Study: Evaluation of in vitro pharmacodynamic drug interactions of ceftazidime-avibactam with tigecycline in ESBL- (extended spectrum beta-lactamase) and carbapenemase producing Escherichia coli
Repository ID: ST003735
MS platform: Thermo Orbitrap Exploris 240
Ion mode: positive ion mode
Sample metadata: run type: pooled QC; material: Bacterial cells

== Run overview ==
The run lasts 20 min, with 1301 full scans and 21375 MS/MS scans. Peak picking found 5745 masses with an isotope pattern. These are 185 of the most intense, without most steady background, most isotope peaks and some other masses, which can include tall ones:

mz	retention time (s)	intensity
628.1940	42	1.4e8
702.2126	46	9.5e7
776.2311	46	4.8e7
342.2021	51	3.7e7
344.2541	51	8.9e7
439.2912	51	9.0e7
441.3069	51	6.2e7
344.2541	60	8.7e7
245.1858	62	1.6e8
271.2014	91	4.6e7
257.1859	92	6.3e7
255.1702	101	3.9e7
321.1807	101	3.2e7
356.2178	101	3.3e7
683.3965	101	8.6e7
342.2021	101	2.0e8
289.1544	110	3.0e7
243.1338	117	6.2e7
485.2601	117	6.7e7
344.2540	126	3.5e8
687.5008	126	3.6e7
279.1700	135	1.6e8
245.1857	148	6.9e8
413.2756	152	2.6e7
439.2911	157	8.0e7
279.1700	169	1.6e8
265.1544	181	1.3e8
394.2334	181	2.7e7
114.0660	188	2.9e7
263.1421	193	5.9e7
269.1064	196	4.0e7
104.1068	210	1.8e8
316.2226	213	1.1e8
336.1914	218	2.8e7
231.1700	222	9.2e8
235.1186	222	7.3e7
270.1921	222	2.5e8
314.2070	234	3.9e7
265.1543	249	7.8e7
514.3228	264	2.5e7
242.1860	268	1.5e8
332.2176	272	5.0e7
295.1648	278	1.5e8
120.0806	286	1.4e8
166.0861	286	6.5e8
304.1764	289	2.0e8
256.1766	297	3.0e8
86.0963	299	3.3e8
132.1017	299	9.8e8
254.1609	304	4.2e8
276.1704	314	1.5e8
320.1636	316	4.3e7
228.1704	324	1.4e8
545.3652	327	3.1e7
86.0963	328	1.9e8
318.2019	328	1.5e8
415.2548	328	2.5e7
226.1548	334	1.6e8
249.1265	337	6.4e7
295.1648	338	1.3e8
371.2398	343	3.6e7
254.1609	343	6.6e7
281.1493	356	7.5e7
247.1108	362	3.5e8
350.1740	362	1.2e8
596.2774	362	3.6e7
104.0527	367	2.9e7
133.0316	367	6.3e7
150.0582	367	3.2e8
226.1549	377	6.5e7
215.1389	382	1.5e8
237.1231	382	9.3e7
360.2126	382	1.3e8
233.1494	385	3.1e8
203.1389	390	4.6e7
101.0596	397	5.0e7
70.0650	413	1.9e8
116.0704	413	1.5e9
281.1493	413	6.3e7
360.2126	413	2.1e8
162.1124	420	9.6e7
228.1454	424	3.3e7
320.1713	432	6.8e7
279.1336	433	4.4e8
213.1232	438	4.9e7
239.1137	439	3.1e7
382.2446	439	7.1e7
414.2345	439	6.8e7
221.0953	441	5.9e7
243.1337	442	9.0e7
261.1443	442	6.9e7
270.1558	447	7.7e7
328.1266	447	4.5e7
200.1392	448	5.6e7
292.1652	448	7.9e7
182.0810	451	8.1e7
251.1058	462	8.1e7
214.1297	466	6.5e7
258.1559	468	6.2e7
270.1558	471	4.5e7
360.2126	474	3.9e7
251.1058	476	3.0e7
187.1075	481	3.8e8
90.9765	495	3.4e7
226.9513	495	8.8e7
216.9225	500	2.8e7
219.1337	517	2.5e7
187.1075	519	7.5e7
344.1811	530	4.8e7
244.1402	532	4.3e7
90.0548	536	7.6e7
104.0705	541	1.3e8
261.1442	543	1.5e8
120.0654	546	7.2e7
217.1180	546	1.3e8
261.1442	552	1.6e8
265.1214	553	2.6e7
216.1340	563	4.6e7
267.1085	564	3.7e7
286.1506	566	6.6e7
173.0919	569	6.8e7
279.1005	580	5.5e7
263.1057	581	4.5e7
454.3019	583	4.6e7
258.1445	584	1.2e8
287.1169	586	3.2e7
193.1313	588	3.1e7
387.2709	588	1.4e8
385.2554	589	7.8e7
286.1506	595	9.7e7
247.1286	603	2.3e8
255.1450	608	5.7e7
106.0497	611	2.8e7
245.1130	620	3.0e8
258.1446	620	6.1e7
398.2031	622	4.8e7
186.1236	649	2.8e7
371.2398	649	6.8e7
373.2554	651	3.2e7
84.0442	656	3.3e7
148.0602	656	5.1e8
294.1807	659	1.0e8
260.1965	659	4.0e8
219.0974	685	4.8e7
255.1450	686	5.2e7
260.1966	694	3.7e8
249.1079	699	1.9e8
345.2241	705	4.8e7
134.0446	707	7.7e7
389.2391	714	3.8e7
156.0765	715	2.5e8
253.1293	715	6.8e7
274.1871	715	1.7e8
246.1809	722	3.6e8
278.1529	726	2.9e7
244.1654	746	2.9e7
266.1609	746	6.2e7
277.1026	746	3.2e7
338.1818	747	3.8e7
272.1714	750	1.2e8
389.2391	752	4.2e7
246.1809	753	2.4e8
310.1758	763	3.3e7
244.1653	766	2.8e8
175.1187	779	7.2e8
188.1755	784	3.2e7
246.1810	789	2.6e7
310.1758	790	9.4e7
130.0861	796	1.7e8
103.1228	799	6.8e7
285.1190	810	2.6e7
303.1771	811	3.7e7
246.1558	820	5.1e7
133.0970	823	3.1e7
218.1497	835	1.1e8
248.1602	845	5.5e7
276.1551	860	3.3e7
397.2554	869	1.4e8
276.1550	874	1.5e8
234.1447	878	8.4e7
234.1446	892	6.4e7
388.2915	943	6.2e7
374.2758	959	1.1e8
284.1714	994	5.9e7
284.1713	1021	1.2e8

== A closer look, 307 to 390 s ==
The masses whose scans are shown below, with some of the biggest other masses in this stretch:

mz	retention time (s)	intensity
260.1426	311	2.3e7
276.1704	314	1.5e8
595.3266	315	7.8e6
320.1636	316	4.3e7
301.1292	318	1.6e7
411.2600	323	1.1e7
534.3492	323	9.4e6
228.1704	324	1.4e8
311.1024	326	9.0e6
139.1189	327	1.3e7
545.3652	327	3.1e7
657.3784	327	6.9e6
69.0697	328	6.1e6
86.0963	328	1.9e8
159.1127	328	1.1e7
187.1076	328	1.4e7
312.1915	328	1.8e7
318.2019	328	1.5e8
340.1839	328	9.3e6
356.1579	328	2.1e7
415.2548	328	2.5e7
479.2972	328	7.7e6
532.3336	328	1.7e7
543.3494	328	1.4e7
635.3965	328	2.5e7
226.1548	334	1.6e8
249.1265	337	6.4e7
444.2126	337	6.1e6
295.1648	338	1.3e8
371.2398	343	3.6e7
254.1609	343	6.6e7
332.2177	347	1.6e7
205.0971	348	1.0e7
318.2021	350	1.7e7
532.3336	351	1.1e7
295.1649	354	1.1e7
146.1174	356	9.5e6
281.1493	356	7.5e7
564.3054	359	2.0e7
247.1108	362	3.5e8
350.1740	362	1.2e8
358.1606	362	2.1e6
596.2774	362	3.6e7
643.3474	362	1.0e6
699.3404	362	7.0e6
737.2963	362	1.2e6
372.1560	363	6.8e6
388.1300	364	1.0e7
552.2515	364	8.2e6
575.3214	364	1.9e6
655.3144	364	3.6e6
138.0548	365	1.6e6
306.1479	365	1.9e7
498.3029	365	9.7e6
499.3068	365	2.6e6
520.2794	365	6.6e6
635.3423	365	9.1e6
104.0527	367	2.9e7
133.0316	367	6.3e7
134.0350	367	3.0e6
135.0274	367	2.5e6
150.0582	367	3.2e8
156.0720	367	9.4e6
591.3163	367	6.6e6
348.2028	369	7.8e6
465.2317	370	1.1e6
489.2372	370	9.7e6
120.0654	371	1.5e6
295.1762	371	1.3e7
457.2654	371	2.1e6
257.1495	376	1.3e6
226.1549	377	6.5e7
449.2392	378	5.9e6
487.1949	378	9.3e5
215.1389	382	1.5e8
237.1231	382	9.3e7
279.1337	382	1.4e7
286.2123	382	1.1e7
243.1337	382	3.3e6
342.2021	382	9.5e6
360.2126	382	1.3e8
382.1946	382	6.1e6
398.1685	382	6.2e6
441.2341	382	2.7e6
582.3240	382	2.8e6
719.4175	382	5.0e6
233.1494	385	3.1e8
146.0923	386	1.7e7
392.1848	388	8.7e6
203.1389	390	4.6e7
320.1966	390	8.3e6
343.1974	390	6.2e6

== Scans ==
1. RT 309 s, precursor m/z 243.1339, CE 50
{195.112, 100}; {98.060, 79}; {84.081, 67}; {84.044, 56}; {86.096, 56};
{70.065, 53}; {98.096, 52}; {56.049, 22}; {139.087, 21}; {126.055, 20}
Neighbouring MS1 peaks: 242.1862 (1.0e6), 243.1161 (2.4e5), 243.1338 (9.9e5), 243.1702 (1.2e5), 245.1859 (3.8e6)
Ion formula C11H19N2O4+; adduct and structure open.
Peak formulas, by exact mass: 56.049: C3H6N+; 70.065: C4H8N+; 84.044: C4H6NO+; 84.081: C5H10N+; 86.096: C5H12N+; 98.060: C5H8NO+; 98.096: C6H12N+; 126.055: C6H8NO2+; 139.087: C7H11N2O+; 195.112: C10H15N2O2+

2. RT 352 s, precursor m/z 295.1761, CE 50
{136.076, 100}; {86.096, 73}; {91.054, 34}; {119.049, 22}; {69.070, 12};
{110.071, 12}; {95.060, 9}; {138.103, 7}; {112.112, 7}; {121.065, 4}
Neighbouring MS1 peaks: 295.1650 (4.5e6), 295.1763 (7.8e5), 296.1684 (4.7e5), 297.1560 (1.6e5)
Tentative composition C14H23N4O3+. The spectrum may be mixed.
Peak formulas, by exact mass: 69.070: C5H9+; 86.096: C5H12N+; 91.054: C7H7+; 95.060: C5H7N2+; 110.071: C5H8N3+; 112.112: C7H14N+; 119.049: C8H7O+; 136.076: C8H10NO+; 138.103: C7H12N3+

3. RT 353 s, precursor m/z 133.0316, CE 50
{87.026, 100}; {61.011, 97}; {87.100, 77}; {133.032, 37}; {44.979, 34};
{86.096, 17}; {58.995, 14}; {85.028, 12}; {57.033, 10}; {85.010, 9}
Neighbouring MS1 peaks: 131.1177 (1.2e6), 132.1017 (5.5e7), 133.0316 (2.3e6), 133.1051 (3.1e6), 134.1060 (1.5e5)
Losses from the precursor: CH2O2 to 87.026. By mass alone: 85.028 C4H5O2+, 57.033 C3H5O+. No formula scored well. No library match. The spectrum may be mixed.

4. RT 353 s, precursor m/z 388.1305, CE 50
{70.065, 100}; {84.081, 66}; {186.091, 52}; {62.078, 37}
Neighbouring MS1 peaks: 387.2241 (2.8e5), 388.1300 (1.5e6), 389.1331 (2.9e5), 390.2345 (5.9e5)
Tentative composition C14H27KN3O5S+. Another ion of the same compound would help confirm this.
Peak formulas, by exact mass: 70.065: C4H8N+; 84.081: C5H10N+; 186.091: C12H12NO+

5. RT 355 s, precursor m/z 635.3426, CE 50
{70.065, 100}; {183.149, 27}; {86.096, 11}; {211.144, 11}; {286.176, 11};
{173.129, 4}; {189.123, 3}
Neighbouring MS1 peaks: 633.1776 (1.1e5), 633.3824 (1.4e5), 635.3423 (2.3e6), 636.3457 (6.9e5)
By mass alone: 86.096 C5H12N+, 70.065 C4H8N+. Commonly read as 70.065 (proline immonium), though other structures fit. No formula scored well. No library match.

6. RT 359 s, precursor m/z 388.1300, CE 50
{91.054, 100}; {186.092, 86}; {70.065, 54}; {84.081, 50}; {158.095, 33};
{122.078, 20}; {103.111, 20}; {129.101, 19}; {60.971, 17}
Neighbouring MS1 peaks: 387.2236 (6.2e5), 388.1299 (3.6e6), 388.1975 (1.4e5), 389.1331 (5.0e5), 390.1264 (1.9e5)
Tentatively Thr-Val-Met, CSCCC(NC(=O)C(NC(=O)C(N)C(C)O)C(C)C)C(=O)O or a related isomer (C14H27N3O5S, [M+K]+). Class: Carboxylic acids and derivatives. Another ion of the same compound would help confirm this.
Peak formulas, by exact mass: 70.065: C4H8N+; 84.081: C5H10N+; 91.054: C7H7+; 103.111: C6H15O+; 129.101: C6H13N2O+; 186.092: C12H12NO+

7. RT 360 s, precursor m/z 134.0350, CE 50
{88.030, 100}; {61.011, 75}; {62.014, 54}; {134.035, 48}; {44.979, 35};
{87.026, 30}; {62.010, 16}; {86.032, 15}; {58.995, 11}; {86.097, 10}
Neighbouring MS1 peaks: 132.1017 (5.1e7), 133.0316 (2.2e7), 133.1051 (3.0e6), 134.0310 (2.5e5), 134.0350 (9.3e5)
Losses from the precursor: CH2O2 to 88.030, CH4S to 86.032. No formula scored well. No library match.

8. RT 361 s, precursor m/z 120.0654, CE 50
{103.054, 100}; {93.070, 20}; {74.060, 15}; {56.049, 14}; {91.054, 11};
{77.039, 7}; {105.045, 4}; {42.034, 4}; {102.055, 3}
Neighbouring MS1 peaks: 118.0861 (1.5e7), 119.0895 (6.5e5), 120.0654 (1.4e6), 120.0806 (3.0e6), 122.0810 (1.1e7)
Ion formula C4H10NO3+; adduct and structure open. The spectrum may be mixed.

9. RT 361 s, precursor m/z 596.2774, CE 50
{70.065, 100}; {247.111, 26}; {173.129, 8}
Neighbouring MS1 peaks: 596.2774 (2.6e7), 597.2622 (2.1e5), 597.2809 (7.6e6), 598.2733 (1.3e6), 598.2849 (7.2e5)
By mass alone: 173.129 C8H17N2O2+, 70.065 C4H8N+. Commonly read as 70.065 (proline immonium), though other structures fit. Candidate ion formulas, none certain: C23H42N5O13+ 0.12. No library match.

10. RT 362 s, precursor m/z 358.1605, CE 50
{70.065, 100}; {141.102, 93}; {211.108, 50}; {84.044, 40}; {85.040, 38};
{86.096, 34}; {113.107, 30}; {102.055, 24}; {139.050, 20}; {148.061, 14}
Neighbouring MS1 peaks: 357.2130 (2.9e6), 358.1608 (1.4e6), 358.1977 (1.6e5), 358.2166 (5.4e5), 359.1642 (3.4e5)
Tentative composition C15H24N3O7+. Class: Carboxylic acids and derivatives.
Peak formulas, by exact mass: 70.065: C4H8N+; 84.044: C4H6NO+; 85.040: C3H5N2O+; 86.096: C5H12N+; 102.055: C4H8NO2+; 113.107: C6H13N2+; 139.050: C6H7N2O2+; 141.102: C7H13N2O+; 148.061: C5H10NO4+; 211.108: C10H15N2O3+

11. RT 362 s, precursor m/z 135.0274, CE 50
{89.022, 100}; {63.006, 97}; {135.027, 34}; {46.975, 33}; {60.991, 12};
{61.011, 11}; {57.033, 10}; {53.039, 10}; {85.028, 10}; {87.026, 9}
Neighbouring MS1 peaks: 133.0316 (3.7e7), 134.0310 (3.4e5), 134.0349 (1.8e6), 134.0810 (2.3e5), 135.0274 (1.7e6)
Losses from the precursor: CH2O2 to 89.022. By mass alone: 85.028 C4H5O2+, 57.033 C3H5O+. No formula scored well. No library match.

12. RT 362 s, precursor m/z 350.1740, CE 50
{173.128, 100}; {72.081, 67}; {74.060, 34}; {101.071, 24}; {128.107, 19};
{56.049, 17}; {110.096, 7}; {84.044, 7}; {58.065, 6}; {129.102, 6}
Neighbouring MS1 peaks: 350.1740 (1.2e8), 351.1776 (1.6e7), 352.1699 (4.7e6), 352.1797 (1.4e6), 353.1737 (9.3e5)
Appears at about the same time as scan 6, and together they fit one molecule, C14H27N3O5S, as [M+K]+ there and [M+H]+ here. Tentatively Thr-Val-Met, CSCCC(NC(=O)C(NC(=O)C(N)C(C)O)C(C)C)C(=O)O or a related isomer (C14H27N3O5S, [M+H]+). Class: Carboxylic acids and derivatives.
Peak formulas, by exact mass: 56.049: C3H6N+; 58.065: C3H8N+; 72.081: C4H10N+; 74.060: C3H8NO+; 84.044: C4H6NO+; 101.071: C4H9N2O+; 110.096: C7H12N+; 128.107: C7H14NO+; 129.102: C6H13N2O+; 173.128: C8H17N2O2+

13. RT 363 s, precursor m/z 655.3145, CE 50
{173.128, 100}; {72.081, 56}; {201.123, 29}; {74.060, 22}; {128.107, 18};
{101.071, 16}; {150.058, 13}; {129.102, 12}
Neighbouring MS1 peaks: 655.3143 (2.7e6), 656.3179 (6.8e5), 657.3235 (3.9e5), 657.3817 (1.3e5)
By mass alone: 173.128 C8H17N2O2+, 129.102 C6H13N2O+, 128.107 C7H14NO+, 101.071 C4H9N2O+, 74.060 C3H8NO+, 72.081 C4H10N+. Candidate ion formulas, none certain: C25H47N6O14+ 0.41. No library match.

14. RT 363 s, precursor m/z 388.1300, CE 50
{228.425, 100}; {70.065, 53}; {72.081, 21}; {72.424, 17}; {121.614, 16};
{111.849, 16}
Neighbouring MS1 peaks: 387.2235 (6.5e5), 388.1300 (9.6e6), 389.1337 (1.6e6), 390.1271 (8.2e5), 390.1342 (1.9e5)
Ion formula C14H27KN3O5S+; adduct and structure open. Another ion of the same compound would help confirm this. Some main peaks are unassigned, so the spectrum may be mixed.

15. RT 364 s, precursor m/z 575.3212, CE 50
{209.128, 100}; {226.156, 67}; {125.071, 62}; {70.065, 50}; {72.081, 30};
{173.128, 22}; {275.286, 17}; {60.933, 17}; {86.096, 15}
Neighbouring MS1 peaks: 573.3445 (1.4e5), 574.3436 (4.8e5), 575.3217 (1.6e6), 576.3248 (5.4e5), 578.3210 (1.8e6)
By mass alone: 173.128 C8H17N2O2+, 125.071 C6H9N2O+, 86.096 C5H12N+, 72.081 C4H10N+, 70.065 C4H8N+. Commonly read as 86.096 (leucine or isoleucine immonium), 70.065 (proline immonium), though other structures fit. No formula scored well. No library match.

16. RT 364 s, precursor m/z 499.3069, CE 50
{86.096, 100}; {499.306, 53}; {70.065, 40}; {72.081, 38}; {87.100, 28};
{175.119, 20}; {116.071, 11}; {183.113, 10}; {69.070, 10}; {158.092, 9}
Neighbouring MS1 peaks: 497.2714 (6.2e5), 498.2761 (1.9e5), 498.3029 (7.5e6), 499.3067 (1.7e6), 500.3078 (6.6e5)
Tentative composition C22H40N7O6+. What was isolated is the M+1 isotope of that ion.

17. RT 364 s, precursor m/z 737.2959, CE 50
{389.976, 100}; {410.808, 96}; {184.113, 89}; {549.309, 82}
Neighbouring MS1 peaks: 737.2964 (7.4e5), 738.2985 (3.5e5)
Tentative composition C28H54KN6O10S2+. Another ion of the same compound would help confirm this.

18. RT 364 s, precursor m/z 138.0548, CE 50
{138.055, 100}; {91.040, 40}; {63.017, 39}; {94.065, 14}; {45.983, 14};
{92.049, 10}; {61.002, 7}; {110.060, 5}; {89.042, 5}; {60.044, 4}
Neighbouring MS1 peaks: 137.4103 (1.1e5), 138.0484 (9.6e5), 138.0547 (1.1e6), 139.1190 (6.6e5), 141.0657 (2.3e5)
Ion formula C7H8NO2+; adduct and structure open.

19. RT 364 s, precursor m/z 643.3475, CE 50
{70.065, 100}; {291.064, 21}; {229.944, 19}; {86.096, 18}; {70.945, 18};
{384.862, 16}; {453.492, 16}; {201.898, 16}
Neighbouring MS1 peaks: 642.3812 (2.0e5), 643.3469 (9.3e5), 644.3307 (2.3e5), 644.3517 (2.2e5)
By mass alone: 86.096 C5H12N+, 70.065 C4H8N+. Commonly read as 86.096 (leucine or isoleucine immonium), 70.065 (proline immonium), though other structures fit. No formula scored well. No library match.

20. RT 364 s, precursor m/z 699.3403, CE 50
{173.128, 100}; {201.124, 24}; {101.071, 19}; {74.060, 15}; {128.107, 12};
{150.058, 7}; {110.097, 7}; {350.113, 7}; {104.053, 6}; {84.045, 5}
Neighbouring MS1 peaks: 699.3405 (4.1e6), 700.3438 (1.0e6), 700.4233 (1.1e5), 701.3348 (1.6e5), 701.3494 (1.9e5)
Tentative composition C28H55N6O10S2+.
Peak formulas, by exact mass: 74.060: C3H8NO+; 84.045: C4H6NO+; 101.071: C4H9N2O+; 104.053: C4H10NS+; 110.097: C7H12N+; 128.107: C7H14NO+; 150.058: C5H12NO2S+; 173.128: C8H17N2O2+; 201.124: C9H17N2O3+

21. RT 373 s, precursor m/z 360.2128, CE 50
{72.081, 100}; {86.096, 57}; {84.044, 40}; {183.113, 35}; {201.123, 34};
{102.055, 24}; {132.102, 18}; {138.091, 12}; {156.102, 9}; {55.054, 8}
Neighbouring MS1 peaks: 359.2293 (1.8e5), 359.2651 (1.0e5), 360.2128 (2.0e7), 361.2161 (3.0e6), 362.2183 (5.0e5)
Tentatively Glu-Val-Leu, CC(C)CC(NC(=O)C(NC(=O)C(N)CCC(=O)O)C(C)C)C(=O)O or a related isomer (C16H29N3O6, [M+H]+). Class: Polypeptides.
Peak formulas, by exact mass: 55.054: C4H7+; 72.081: C4H10N+; 84.044: C4H6NO+; 86.096: C5H12N+; 102.055: C4H8NO2+; 132.102: C6H14NO2+; 138.091: C8H12NO+; 156.102: C8H14NO2+; 183.113: C9H15N2O2+; 201.123: C9H17N2O3+

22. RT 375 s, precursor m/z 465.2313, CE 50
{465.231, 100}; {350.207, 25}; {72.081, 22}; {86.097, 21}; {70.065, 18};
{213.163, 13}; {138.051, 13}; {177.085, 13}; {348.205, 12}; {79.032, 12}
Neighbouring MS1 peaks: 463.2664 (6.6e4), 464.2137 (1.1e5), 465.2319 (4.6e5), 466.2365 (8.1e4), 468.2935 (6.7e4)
C20H34N4NaO7+; most likely C20H34N4O7 as [M+Na]+. No structure assigned. Another ion of the same compound would help confirm this.
Peak formulas, by exact mass: 70.065: C4H8N+; 72.081: C4H10N+; 86.097: C5H12N+; 348.205: C19H28N2O4+•; 350.207: C18H28N3O4+; 465.231: precursor

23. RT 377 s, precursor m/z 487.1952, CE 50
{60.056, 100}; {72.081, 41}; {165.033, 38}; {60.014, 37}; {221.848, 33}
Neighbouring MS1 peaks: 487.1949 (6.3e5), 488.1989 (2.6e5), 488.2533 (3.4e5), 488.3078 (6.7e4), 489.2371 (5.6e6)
C22H32KN4O6+; most likely C22H32N4O6 as [M+K]+. No structure assigned. Class: Polypeptides. Another ion of the same compound would help confirm this.
Peak formulas, by exact mass: 72.081: C4H10N+

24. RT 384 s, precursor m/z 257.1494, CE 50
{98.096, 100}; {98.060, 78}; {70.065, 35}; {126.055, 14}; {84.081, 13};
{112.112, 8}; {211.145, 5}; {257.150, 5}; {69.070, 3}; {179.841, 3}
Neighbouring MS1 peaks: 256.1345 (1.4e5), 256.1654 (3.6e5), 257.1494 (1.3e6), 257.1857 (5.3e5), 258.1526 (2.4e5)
C12H21N2O4+; most likely C12H20N2O4 as [M+H]+. No structure assigned. Class: Carboxylic acids and derivatives.
Peak formulas, by exact mass: 70.065: C4H8N+; 84.081: C5H10N+; 98.060: C5H8NO+; 98.096: C6H12N+; 112.112: C7H14N+; 126.055: C6H8NO2+; 211.145: C11H19N2O2+; 257.150: precursor
Ranked candidates for C12H20N2O4 [M+H]+: CCC(C)C(NC(=O)CN1CCCC1=O)C(=O)O: 0.10; CC(C)CC(NC(=O)C1CCCN1C=O)C(=O)O (in silico): 0.06; CCC(C)C(NC(=O)C1CCCN1C=O)C(=O)O (in silico): 0.05; CC(C)CC(NC(=O)CN1CCCC1=O)C(=O)O: 0.03; something else: 0.76

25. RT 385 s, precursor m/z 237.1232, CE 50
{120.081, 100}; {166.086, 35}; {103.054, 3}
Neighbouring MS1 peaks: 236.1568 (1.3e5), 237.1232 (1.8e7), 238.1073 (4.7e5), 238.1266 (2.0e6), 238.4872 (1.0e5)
C12H17N2O3+; most likely C12H16N2O3 as [M+H]+. No structure assigned. Class: Carboxylic acids and derivatives.
Peak formulas, by exact mass: 120.081: C8H10N+; 166.086: C9H12NO2+
Ranked candidates for C12H16N2O3 [M+H]+: Ala-phe, CC(N)C(=O)NC(Cc1ccccc1)C(=O)O: 0.31; something else: 0.69

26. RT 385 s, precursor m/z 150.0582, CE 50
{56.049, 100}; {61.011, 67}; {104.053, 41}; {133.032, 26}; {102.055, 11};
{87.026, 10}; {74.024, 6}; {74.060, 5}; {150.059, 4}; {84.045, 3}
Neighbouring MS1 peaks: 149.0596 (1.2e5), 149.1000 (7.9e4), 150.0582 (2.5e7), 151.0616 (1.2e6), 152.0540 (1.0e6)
Methionine, C5H11NO2S, [M+H]+, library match (level 2). SMILES C(CSC)C(N)C(=O)O Stereochemistry is not determined. Compound class: Organic acids and derivatives > Carboxylic acids and derivatives.
Peak formulas, by exact mass: 56.049: C3H6N+; 61.011: C2H5S+; 74.024: C2H4NO2+; 74.060: C3H8NO+; 84.045: C4H6NO+; 87.026: C4H7S+; 102.055: C4H8NO2+; 104.053: C4H10NS+; 133.032: C5H9O2S+; 150.059: precursor

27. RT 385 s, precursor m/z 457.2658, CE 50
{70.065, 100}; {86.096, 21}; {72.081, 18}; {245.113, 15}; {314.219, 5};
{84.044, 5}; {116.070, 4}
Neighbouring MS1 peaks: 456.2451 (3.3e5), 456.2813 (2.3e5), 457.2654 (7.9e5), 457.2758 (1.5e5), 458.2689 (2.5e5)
C21H37N4O7+; most likely C21H36N4O7 as [M+H]+. No structure assigned.
Peak formulas, by exact mass: 70.065: C4H8N+; 72.081: C4H10N+; 84.044: C4H6NO+; 86.096: C5H12N+; 245.113: C10H17N2O5+

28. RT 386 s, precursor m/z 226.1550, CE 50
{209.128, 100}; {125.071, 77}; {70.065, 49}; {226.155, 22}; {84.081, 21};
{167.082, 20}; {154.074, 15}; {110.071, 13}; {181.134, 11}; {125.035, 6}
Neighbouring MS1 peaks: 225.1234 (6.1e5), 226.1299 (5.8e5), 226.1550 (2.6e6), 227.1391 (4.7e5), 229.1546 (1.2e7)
Ion formula C11H20N3O2+; adduct and structure open. Class: Carboxylic acids and derivatives. May be an in-source fragment.
Peak formulas, by exact mass: 70.065: C4H8N+; 84.081: C5H10N+; 110.071: C5H8N3+; 125.035: C5H5N2O2+; 125.071: C6H9N2O+; 154.074: C7H10N2O2+•; 167.082: C8H11N2O2+; 181.134: C10H17N2O+; 209.128: C11H17N2O2+; 226.155: precursor

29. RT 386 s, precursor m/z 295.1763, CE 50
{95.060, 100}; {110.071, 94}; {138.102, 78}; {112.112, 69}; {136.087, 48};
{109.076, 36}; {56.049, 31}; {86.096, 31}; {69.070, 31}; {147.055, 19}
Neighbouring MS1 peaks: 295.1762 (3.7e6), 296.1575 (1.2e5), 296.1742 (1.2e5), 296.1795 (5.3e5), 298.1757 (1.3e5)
C14H23N4O3+; most likely C14H22N4O3 as [M+H]+. No structure assigned. Class: Carboxylic acids and derivatives.
Peak formulas, by exact mass: 56.049: C3H6N+; 69.070: C5H9+; 86.096: C5H12N+; 95.060: C5H7N2+; 109.076: C6H9N2+; 110.071: C5H8N3+; 112.112: C7H14N+; 136.087: C7H10N3+; 138.102: C7H12N3+; 147.055: C8H7N2O+

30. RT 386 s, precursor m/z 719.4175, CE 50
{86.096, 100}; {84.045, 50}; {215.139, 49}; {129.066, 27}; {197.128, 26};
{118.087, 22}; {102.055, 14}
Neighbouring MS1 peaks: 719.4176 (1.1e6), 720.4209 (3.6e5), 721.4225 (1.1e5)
Ion formula C32H59N6O12+; adduct and structure open.
Peak formulas, by exact mass: 84.045: C4H6NO+; 86.096: C5H12N+; 102.055: C4H8NO2+; 118.087: C5H12NO2+; 129.066: C5H9N2O2+; 197.128: C10H17N2O2+; 215.139: C10H19N2O3+
Ranked candidates for C16H29N3O6 [2M+H]+: Glu-Leu-Val, CC(C)CC(NC(=O)C(N)CCC(=O)O)C(=O)NC(C(=O)O)C(C)C: 0.10; Glu-Ile-Val, CCC(C)C(NC(=O)C(N)CCC(=O)O)C(=O)NC(C(=O)O)C(C)C: 0.06; something else: 0.84

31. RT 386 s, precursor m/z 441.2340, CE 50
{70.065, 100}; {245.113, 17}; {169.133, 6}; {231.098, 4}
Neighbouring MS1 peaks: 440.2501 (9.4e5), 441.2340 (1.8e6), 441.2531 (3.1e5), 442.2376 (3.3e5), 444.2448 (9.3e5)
C20H33N4O7+; most likely C20H32N4O7 as [M+H]+. No structure assigned. Class: Polypeptides.
Peak formulas, by exact mass: 70.065: C4H8N+; 169.133: C9H17N2O+; 245.113: C10H17N2O5+
Ranked candidates for C20H32N4O7 [M+H]+: CC(C)C(NC(=O)C1CCCN1)C(=O)N1CCCC1C(=O)NC(CCC(=O)O)C(=O)O (in silico): 0.16; CC(C)C(N)C(=O)N1CCCC1C(=O)N1CCCC1C(=O)NC(CCC(=O)O)C(=O)O (in silico): 0.03; something else: 0.81

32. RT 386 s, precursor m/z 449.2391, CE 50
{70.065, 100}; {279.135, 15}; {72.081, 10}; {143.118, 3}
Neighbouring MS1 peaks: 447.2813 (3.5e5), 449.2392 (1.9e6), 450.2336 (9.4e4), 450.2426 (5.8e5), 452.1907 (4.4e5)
Elutes with scan 23, and the two masses fit one molecule, C22H32N4O6, as [M+K]+ there and [M+H]+ here. That would make the ion C22H33N4O6+.
Peak formulas, by exact mass: 70.065: C4H8N+; 72.081: C4H10N+; 279.135: C14H19N2O4+
Ranked candidates for C22H32N4O6 [M+H]+: CC(N)C(=O)NC(C(=O)N1CCCC1C(=O)NC(Cc1ccc(O)cc1)C(=O)O)C(C)C (in silico): 0.10; something else: 0.90

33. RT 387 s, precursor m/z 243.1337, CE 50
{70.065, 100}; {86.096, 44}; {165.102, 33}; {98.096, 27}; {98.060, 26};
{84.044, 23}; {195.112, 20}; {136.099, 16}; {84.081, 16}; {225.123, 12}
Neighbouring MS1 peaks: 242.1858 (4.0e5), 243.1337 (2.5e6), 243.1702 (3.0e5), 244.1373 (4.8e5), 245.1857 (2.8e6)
Ion formula C11H19N2O4+; adduct and structure open.
Peak formulas, by exact mass: 70.065: C4H8N+; 84.044: C4H6NO+; 84.081: C5H10N+; 86.096: C5H12N+; 98.060: C5H8NO+; 98.096: C6H12N+; 136.099: C8H12N2+•; 165.102: C9H13N2O+; 195.112: C10H15N2O2+; 225.123: C11H17N2O3+
Ranked candidates for C11H18N2O4 [M+H]+: CC(C)CC1NC(=O)C(CCC(=O)O)NC1=O: 0.13; 3-(5-butan-2-yl-3,6-dioxopiperazin-2-yl)propanoic acid, CCC(C)C1NC(=O)C(CCC(=O)O)NC1=O: 0.09; Matsudipeptide B, CCC(C)C1NC(=O)C2(OO)CCCN2C1=O: 0.07; Actinozine A, CC(C)CC1NC(=O)C2(OO)CCCN2C1=O: 0.04; something else: 0.67

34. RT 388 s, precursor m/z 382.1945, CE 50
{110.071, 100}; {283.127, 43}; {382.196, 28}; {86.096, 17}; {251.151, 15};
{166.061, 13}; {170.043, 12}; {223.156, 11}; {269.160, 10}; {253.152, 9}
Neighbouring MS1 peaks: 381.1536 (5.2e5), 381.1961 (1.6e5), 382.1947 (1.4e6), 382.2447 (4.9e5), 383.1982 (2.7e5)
This mass peaks at the same time as that of scan 21, and the two masses fit one molecule, C16H29N3O6, as [M+H]+ there and [M+Na]+ here. That would make the ion C16H29N3NaO6+.
Peak formulas, by exact mass: 86.096: C5H12N+; 110.071: C5H8N3+; 166.061: C7H8N3O2+; 170.043: C5H9NNaO4+; 223.156: C13H21NO2+•; 253.152: C11H22N2NaO3+; 283.127: C11H20N2NaO5+; 382.196: precursor

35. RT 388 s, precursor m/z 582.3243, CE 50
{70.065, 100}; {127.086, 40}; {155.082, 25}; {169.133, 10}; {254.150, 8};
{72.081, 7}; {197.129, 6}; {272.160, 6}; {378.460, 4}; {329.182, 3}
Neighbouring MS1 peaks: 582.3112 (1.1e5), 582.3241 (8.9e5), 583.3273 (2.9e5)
C26H44N7O8+; most likely C26H43N7O8 as [M+H]+. No structure assigned.
Peak formulas, by exact mass: 70.065: C4H8N+; 72.081: C4H10N+; 127.086: C6H11N2O+; 155.082: C7H11N2O2+; 169.133: C9H17N2O+; 197.129: C10H17N2O2+; 254.150: C12H20N3O3+; 272.160: C12H22N3O4+
Ranked candidates for C26H43N7O8 [M+H]+: CC(C)C(NC(=O)C1CCCN1C(=O)CN)C(=O)NCC(=O)N1CCCC1C(=O)NC(C(=O)NCC(=O)O)C(C)C (in silico): 0.18; something else: 0.82

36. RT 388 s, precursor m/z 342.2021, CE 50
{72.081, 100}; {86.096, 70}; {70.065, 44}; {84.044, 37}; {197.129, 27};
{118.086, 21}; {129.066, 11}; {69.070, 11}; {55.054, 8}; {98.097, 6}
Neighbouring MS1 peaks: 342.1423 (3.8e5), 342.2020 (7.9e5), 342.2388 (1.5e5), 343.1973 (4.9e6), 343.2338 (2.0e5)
This mass peaks at the same time as that of scan 21, and the two masses fit one molecule, C16H29N3O6, as [M+H]+ there and [M+H-H2O]+ here. So this ion is probably C16H28N3O5+.
Peak formulas, by exact mass: 55.054: C4H7+; 69.070: C5H9+; 70.065: C4H8N+; 72.081: C4H10N+; 84.044: C4H6NO+; 86.096: C5H12N+; 98.097: C6H12N+; 118.086: C5H12NO2+; 129.066: C5H9N2O2+; 197.129: C10H17N2O2+
Ranked candidates: Glu-Ile-Val, CCC(C)C(NC(=O)C(N)CCC(=O)O)C(=O)NC(C(=O)O)C(C)C as [M+H-H2O]+: 0.11; CCC(C)C(NC(=O)C1CCC(=O)N1)C(=O)NC(C(=O)O)C(C)C as [M+H]+ (in silico): 0.09; something else: 0.80

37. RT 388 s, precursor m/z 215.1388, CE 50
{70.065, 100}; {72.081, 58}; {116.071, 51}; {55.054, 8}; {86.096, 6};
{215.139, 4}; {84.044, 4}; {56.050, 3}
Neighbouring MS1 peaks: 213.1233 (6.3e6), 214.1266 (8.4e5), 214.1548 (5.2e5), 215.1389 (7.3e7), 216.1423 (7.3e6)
Ion formula C10H19N2O3+; adduct and structure open. Class: Carboxylic acids and derivatives.
Peak formulas, by exact mass: 55.054: C4H7+; 70.065: C4H8N+; 72.081: C4H10N+; 86.096: C5H12N+; 116.071: C5H10NO2+; 215.139: precursor

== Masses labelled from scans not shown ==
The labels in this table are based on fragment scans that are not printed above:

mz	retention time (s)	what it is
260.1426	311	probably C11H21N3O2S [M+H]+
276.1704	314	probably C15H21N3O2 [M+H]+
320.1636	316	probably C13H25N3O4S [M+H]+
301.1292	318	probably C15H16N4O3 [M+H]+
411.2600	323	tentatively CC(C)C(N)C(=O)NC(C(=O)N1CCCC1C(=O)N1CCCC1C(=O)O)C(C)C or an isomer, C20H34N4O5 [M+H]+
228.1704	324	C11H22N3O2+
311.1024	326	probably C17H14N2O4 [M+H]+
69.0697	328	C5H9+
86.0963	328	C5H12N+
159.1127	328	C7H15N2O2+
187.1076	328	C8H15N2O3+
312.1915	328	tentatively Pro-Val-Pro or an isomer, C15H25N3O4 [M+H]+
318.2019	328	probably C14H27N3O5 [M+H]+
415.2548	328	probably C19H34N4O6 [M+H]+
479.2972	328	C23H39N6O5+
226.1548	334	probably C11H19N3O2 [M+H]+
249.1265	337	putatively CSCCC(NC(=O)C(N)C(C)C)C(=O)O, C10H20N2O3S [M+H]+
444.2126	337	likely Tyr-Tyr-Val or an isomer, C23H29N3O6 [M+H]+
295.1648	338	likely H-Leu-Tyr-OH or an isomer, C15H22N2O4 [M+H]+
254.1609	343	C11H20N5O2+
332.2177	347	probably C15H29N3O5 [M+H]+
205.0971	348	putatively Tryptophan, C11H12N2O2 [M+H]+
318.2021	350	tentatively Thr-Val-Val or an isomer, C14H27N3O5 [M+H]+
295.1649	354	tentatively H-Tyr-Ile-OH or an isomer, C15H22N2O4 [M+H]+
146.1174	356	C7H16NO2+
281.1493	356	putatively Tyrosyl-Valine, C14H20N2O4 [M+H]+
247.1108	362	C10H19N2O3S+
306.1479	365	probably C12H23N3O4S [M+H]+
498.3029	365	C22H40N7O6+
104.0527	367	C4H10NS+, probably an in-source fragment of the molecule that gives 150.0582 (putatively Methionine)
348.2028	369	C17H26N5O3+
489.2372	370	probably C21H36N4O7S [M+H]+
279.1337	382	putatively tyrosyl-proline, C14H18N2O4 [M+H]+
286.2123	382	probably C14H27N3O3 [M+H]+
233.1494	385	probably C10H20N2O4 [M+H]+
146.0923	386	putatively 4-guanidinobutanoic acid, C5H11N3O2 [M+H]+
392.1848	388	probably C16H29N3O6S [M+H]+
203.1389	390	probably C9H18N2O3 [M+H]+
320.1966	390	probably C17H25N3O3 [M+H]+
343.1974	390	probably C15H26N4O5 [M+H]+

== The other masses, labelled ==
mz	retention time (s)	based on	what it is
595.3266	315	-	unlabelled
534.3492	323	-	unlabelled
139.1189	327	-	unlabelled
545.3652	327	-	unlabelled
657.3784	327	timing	probably [2M+Na]+ of the molecule that gives 318.2019 (C14H27N3O5)
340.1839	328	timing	probably [M+Na]+ of the molecule that gives 318.2019 (C14H27N3O5)
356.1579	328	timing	probably [M+K]+ of the molecule that gives 318.2019 (C14H27N3O5)
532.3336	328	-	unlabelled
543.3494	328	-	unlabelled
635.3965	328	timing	probably [2M+H]+ of the molecule that gives 318.2019 (C14H27N3O5)
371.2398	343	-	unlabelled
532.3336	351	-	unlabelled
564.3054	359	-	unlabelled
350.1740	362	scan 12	tentatively Thr-Val-Met or an isomer, C14H27N3O5S [M+H]+
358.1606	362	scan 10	tentatively C15H24N3O7+
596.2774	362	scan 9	unlabelled
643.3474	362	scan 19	unlabelled
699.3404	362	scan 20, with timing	probably [2M+H]+ of the molecule that gives 350.1740 (tentatively Thr-Val-Met or an isomer)
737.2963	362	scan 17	tentatively C28H54KN6O10S2+
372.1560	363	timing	probably [M+Na]+ of the molecule that gives 350.1740 (tentatively Thr-Val-Met or an isomer)
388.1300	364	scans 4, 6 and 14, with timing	probably [M+K]+ of the molecule that gives 350.1740 (tentatively Thr-Val-Met or an isomer)
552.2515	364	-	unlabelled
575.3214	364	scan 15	unlabelled
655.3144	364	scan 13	unlabelled
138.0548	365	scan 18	probably C7H8NO2+
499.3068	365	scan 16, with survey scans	probably an isotope peak of 498.3029
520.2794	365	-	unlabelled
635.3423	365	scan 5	unlabelled
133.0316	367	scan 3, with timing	probably [M+H-NH3]+ of the molecule that gives 150.0582 (putatively Methionine)
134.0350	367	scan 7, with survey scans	probably an isotope peak of 133.0316
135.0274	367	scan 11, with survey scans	probably an isotope peak of 133.0316
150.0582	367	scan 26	putatively Methionine, C5H11NO2S [M+H]+
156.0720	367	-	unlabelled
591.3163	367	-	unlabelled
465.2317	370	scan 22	probably C20H34N4O7 [M+Na]+
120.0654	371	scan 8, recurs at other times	probably C4H10NO3+ (the spectrum may be mixed) (perhaps background, or a peak's tail)
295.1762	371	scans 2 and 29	probably C14H22N4O3 [M+H]+
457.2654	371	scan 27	probably C21H36N4O7 [M+H]+
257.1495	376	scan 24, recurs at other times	probably C12H20N2O4 [M+H]+ (perhaps background, or a peak's tail)
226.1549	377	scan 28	C11H20N3O2+
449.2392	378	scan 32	probably C22H32N4O6 [M+H]+
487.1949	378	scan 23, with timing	probably [M+K]+ of the molecule that gives 449.2392 (C22H32N4O6)
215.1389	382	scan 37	C10H19N2O3+
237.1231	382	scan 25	probably C12H16N2O3 [M+H]+
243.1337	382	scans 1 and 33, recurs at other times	C11H19N2O4+ (perhaps background, or a peak's tail)
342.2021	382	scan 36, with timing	probably [M+H-H2O]+ of the molecule that gives 360.2126 (tentatively Glu-Val-Leu or an isomer)
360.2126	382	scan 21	tentatively Glu-Val-Leu or an isomer, C16H29N3O6 [M+H]+
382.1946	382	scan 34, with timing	probably [M+Na]+ of the molecule that gives 360.2126 (tentatively Glu-Val-Leu or an isomer)
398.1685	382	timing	probably [M+K]+ of the molecule that gives 360.2126 (tentatively Glu-Val-Leu or an isomer)
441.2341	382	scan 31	probably C20H32N4O7 [M+H]+
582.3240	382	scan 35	probably C26H43N7O8 [M+H]+
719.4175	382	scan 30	C32H59N6O12+

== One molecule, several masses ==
- At 328 s, 5 masses probably come from one molecule, C14H27N3O5: 318.2019 [M+H]+, 340.1839 [M+Na]+, 356.1579 [M+K]+, 635.3965 [2M+H]+ and 657.3784 [2M+Na]+.
- At 362 s, 4 masses probably come from one molecule, tentatively Thr-Val-Met or an isomer (C14H27N3O5S): 350.1740 [M+H]+, 372.1560 [M+Na]+, 388.1300 [M+K]+ and 699.3404 [2M+H]+.
- At 367 s, 3 masses probably come from one molecule, putatively Methionine (C5H11NO2S): 150.0582 [M+H]+, 133.0316 [M+H-NH3]+ and 104.0527 fragment.
- At 378 s, 2 masses probably come from one molecule, C22H32N4O6: 449.2392 [M+H]+ and 487.1949 [M+K]+.
- At 382 s, 4 masses probably come from one molecule, tentatively Glu-Val-Leu or an isomer (C16H29N3O6): 360.2126 [M+H]+, 382.1946 [M+Na]+, 398.1685 [M+K]+ and 342.2021 [M+H-H2O]+.